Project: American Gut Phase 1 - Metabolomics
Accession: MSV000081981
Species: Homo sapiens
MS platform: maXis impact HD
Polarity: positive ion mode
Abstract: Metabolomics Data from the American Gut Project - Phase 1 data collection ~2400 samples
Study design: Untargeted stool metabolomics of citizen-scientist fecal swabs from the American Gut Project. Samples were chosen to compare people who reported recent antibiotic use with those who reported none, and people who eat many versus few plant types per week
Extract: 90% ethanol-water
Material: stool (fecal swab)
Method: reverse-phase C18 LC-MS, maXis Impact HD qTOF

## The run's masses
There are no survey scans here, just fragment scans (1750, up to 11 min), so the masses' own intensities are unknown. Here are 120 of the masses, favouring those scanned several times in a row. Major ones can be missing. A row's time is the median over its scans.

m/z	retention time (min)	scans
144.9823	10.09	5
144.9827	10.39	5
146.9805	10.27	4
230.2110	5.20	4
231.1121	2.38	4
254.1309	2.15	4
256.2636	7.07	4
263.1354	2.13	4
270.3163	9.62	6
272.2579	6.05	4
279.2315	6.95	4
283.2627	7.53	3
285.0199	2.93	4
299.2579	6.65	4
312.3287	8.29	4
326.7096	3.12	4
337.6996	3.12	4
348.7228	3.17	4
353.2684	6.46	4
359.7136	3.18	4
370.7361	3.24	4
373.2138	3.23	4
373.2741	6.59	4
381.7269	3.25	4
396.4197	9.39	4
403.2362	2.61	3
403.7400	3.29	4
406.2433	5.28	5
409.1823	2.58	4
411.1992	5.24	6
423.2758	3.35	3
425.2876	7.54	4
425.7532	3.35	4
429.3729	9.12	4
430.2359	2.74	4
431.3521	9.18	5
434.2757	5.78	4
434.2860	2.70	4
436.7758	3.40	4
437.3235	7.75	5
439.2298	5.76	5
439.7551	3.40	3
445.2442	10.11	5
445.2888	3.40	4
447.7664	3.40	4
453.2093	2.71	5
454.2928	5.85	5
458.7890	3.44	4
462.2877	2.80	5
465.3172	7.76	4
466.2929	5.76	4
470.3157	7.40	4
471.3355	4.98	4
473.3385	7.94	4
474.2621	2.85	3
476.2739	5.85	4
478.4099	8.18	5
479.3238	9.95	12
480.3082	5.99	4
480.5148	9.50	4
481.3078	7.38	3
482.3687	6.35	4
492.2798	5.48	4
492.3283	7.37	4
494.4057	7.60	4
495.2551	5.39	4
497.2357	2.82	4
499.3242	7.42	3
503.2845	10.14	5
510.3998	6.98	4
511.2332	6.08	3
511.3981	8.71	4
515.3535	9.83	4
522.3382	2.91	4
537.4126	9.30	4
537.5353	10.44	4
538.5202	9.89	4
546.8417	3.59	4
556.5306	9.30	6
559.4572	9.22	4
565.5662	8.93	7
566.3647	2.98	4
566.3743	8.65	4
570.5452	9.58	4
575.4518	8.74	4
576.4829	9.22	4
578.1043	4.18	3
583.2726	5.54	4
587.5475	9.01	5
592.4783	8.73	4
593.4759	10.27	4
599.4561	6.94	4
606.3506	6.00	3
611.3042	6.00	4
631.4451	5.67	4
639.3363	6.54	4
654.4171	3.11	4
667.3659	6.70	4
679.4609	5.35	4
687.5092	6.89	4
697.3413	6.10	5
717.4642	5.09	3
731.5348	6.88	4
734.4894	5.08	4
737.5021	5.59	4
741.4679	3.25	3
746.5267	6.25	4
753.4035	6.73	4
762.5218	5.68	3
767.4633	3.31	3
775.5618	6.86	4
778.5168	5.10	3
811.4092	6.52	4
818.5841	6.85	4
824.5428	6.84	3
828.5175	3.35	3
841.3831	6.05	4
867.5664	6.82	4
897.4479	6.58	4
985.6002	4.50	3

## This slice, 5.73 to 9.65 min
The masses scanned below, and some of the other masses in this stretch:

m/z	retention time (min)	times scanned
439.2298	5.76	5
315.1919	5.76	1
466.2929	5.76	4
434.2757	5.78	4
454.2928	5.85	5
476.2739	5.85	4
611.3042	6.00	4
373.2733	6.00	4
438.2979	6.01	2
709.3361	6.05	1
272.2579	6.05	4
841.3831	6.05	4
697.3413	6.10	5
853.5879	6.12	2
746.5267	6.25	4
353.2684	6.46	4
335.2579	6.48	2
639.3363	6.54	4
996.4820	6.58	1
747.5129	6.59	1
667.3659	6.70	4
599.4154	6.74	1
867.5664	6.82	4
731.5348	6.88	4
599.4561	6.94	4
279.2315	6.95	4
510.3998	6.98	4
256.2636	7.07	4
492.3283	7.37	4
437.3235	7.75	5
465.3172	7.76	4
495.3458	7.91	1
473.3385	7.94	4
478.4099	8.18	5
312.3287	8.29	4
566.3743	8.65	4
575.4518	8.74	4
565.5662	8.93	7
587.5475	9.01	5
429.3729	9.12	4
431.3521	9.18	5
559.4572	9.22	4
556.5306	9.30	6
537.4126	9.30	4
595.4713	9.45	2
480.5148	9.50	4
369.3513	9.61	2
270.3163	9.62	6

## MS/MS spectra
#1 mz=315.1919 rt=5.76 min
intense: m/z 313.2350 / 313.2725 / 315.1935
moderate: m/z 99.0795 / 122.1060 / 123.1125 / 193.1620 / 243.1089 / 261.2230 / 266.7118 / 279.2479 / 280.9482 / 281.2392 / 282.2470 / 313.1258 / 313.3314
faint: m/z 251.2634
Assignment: Tentative composition C18H28NaO3+. Another ion of the same compound would help confirm this.

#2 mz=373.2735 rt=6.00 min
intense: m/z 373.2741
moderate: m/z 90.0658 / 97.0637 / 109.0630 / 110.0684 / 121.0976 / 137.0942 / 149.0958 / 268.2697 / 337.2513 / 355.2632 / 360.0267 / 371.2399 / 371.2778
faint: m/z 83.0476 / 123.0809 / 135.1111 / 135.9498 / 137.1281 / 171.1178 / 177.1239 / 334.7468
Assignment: Ion formula C24H37O3+; adduct and structure open.

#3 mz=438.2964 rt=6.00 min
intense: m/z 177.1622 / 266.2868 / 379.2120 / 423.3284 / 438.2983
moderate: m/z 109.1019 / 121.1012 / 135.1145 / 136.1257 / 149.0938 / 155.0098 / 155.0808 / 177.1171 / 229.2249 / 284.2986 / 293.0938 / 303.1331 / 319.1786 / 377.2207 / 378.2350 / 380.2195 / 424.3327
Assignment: Ion formula C21H45NO6P+; adduct and structure open. This scan alone may not settle the call.

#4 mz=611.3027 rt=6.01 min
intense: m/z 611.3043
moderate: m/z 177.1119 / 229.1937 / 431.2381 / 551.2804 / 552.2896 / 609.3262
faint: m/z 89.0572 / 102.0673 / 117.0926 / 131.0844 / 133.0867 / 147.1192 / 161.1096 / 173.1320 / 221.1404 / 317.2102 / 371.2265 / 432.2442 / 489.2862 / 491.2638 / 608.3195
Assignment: Tentative composition C29H48NaO12+. This scan alone may not settle the call. (p = 0.80).
Peaks:
- 611.3043 precursor
- 551.2804 C27H44NaO10+ (C2H4O2 lost)
- 491.2638 C27H39O8+
- 489.2862 C28H41O7+
- 431.2381 C23H36NaO6+ (C6H12O6 lost)
- 371.2265 C16H35O9+
- 317.2102 C20H29O3+
- 229.1937 C17H25+
- 173.1320 C13H17+
- 131.0844 C10H11+

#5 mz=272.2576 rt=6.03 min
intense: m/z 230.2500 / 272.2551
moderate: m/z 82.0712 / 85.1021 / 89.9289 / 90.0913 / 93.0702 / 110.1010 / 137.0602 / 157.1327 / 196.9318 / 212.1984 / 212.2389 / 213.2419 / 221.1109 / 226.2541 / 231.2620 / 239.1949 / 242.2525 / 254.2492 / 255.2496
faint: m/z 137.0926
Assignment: Low-mass fragments fit 90.0913 C4H12NO+. No confident formula. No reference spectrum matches.

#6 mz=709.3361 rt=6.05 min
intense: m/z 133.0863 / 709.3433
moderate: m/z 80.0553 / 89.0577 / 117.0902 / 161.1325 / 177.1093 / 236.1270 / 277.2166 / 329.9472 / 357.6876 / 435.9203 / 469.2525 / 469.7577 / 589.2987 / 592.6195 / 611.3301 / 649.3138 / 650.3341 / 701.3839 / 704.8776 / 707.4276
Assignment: Tentative composition C34H54NaO14+. This scan alone may not settle the call.

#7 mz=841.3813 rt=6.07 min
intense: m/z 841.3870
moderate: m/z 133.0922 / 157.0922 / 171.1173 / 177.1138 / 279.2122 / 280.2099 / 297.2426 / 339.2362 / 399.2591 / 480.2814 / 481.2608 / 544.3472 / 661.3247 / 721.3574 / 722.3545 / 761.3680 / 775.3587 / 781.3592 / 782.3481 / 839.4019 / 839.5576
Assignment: Tentative composition C39H62NaO18+. Another ion of the same compound would help confirm this.

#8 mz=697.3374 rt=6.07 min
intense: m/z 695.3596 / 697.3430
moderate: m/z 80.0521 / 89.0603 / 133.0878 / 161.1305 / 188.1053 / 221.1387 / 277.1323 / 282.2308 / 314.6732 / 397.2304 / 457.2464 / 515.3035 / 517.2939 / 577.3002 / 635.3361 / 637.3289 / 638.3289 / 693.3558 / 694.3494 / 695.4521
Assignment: Tentative composition C33H54NaO14+. This scan alone may not settle the call.

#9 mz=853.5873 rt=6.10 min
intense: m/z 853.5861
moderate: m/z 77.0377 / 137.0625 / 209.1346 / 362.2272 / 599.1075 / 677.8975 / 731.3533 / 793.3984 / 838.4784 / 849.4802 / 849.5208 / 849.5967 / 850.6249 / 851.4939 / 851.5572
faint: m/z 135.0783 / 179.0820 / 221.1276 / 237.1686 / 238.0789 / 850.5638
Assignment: Tentative composition C42H86NaO15+. Another ion of the same compound would help confirm this.

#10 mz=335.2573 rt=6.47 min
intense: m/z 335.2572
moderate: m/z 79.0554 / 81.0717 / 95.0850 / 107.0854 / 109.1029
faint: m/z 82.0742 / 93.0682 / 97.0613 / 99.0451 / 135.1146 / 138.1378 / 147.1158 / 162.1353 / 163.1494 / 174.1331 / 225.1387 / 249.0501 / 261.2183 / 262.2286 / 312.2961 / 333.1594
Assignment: Ion formula C21H35O3+; adduct and structure open.

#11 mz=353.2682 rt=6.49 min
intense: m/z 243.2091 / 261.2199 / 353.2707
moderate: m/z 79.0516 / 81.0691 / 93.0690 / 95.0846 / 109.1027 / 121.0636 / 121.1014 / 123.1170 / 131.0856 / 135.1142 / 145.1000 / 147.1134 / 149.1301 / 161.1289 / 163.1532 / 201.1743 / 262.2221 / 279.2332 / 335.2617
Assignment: C21H36O4, [M+H]+: MG 18:3 or an isomer (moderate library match). (monoacylglycerol).
Peaks:
- 353.2707 precursor
- 261.2199 C18H29O+ (C3H8O3 lost)
- 243.2091 C18H27+
- 145.1000 C11H13+
- 131.0856 C10H11+
- 123.1170 C9H15+
- 121.1014 C9H13+
- 121.0636 C8H9O+
- 95.0846 C7H11+
- 93.0690 C7H9+
- 81.0691 C6H9+

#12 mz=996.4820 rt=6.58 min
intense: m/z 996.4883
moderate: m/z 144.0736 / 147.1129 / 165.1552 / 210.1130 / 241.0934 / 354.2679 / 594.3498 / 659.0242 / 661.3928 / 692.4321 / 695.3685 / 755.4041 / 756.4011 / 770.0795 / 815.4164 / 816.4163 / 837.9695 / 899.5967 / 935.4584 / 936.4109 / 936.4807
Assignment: Tentative composition C48H76NaO20+. What was isolated is the M+1 isotope of that ion.

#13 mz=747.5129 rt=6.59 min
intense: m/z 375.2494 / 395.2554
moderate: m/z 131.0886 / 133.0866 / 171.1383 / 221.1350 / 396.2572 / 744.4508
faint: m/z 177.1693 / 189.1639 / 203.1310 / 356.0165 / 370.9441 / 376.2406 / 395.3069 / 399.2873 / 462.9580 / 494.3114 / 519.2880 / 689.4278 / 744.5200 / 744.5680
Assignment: Low-mass fragments fit 171.1383 C10H19O2+. No confident formula. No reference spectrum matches.

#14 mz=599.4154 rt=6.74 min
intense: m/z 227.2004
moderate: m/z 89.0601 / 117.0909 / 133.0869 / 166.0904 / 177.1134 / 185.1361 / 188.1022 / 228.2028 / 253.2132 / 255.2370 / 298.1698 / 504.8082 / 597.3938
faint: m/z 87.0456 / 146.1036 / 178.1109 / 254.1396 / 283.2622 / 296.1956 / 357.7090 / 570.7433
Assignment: Ion formula C33H59O9+; adduct and structure open. (p = 0.95).
Peaks:
- 227.2004 C14H27O2+
- 117.0909 C6H13O2+
Possible structures for C33H60O10 [M+H-H2O]+ (probability):
- Nonoxynol-9, CCCCCCCCCc1ccc(OCCOCCOCCOCCOCCOCCOCCOCCOCCO)cc1 0.26
- none of these 0.74

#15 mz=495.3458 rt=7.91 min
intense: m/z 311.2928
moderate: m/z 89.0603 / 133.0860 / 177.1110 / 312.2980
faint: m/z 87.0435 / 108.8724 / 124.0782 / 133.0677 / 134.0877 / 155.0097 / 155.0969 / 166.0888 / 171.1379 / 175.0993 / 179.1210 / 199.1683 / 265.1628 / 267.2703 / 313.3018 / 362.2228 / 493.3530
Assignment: Ion formula C30H48NaO4+; adduct and structure open. Another ion of the same compound would help confirm this. (p = 0.90).
Peaks:
- 311.2928 C20H39O2+ (C10H9NaO2 lost)
- 171.1379 C10H19O2+
- 87.0435 C4H7O2+

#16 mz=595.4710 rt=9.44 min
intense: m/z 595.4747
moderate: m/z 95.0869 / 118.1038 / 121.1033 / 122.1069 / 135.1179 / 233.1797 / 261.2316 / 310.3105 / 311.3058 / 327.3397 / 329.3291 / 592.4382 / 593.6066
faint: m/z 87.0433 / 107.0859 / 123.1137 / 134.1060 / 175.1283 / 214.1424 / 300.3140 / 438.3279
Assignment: Low-mass fragments fit 107.0859 C8H11+, 87.0433 C4H7O2+. No confident formula. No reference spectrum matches.

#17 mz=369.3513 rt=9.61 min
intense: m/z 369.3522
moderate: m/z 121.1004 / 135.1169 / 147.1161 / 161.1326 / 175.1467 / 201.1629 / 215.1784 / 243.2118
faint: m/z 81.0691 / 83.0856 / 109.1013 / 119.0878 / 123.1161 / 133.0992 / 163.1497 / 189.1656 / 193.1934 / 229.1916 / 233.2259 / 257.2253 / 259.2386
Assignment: Ion formula C27H45+; adduct and structure open. (p = 1.00). Likely class: Steroids and steroid derivatives.
Peaks:
- 369.3522 precursor
- 257.2253 C19H29+ (C8H16 lost)
- 243.2118 C18H27+ (C9H18 lost)
- 233.2259 C17H29+ (C10H16 lost)
- 215.1784 C16H23+ (C11H22 lost)
- 201.1629 C15H21+ (C12H24 lost)
- 175.1467 C13H19+ (C14H26 lost)
- 161.1326 C12H17+
- 147.1161 C11H15+
- 135.1169 C10H15+
- 123.1161 C9H15+
- 121.1004 C9H13+
- 109.1013 C8H13+
- 83.0856 C6H11+
- 81.0691 C6H9+

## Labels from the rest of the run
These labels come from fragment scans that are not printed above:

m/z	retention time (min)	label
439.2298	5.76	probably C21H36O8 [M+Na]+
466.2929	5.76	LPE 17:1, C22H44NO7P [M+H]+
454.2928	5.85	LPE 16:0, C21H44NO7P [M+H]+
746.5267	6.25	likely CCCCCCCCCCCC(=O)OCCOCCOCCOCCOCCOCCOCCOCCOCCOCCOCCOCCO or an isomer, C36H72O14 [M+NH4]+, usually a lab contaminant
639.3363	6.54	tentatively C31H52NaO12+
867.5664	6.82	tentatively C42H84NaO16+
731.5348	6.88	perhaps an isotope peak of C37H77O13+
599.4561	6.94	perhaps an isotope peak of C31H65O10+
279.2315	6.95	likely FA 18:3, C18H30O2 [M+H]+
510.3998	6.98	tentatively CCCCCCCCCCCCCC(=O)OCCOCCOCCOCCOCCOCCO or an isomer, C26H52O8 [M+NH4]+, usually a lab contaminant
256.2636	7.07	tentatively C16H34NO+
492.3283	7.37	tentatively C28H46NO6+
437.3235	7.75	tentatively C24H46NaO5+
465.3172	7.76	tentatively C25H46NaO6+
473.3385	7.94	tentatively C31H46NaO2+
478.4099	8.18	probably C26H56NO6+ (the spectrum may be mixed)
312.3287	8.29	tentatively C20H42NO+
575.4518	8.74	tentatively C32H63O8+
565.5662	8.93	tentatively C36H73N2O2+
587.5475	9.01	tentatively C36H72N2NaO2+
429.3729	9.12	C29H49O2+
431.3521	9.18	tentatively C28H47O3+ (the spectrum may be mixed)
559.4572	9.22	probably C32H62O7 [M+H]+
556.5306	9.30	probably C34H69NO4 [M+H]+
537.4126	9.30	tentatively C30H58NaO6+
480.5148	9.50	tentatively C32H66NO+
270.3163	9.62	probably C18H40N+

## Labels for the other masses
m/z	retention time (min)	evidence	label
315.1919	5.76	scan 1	tentatively C18H28NaO3+
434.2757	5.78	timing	probably [M+NH4]+ of the molecule that gives 439.2298 (C21H36O8)
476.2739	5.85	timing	probably [M+Na]+ of the molecule that gives 454.2928 (LPE 16:0)
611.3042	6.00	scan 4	tentatively C29H48NaO12+
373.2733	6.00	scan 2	probably C24H37O3+
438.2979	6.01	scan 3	probably C21H45NO6P+
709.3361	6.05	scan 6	tentatively C34H54NaO14+
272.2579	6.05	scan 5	unknown
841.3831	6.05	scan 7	tentatively C39H62NaO18+
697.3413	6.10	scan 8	tentatively C33H54NaO14+
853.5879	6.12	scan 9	tentatively C42H86NaO15+
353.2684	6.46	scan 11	tentatively MG 18:3 or an isomer, C21H36O4 [M+H]+
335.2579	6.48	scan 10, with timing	probably [M+H-H2O]+ of the molecule that gives 353.2684 (tentatively MG 18:3 or an isomer)
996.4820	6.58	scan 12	perhaps an isotope peak of C48H76NaO20+
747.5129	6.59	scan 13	unknown
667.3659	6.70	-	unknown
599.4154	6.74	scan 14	C33H59O9+
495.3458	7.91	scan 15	probably C30H48NaO4+
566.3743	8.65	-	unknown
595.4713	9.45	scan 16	unknown
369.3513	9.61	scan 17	C27H45+

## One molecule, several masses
- At 5.76 min, 2 masses probably come from one molecule, C21H36O8: 439.2298 [M+Na]+ and 434.2757 [M+NH4]+.
- At 5.85 min, 2 masses probably come from one molecule, LPE 16:0 (C21H44NO7P): 454.2928 [M+H]+ and 476.2739 [M+Na]+.
- At 6.46 min, 2 masses probably come from one molecule, tentatively MG 18:3 or an isomer (C21H36O4): 353.2684 [M+H]+ and 335.2579 [M+H-H2O]+.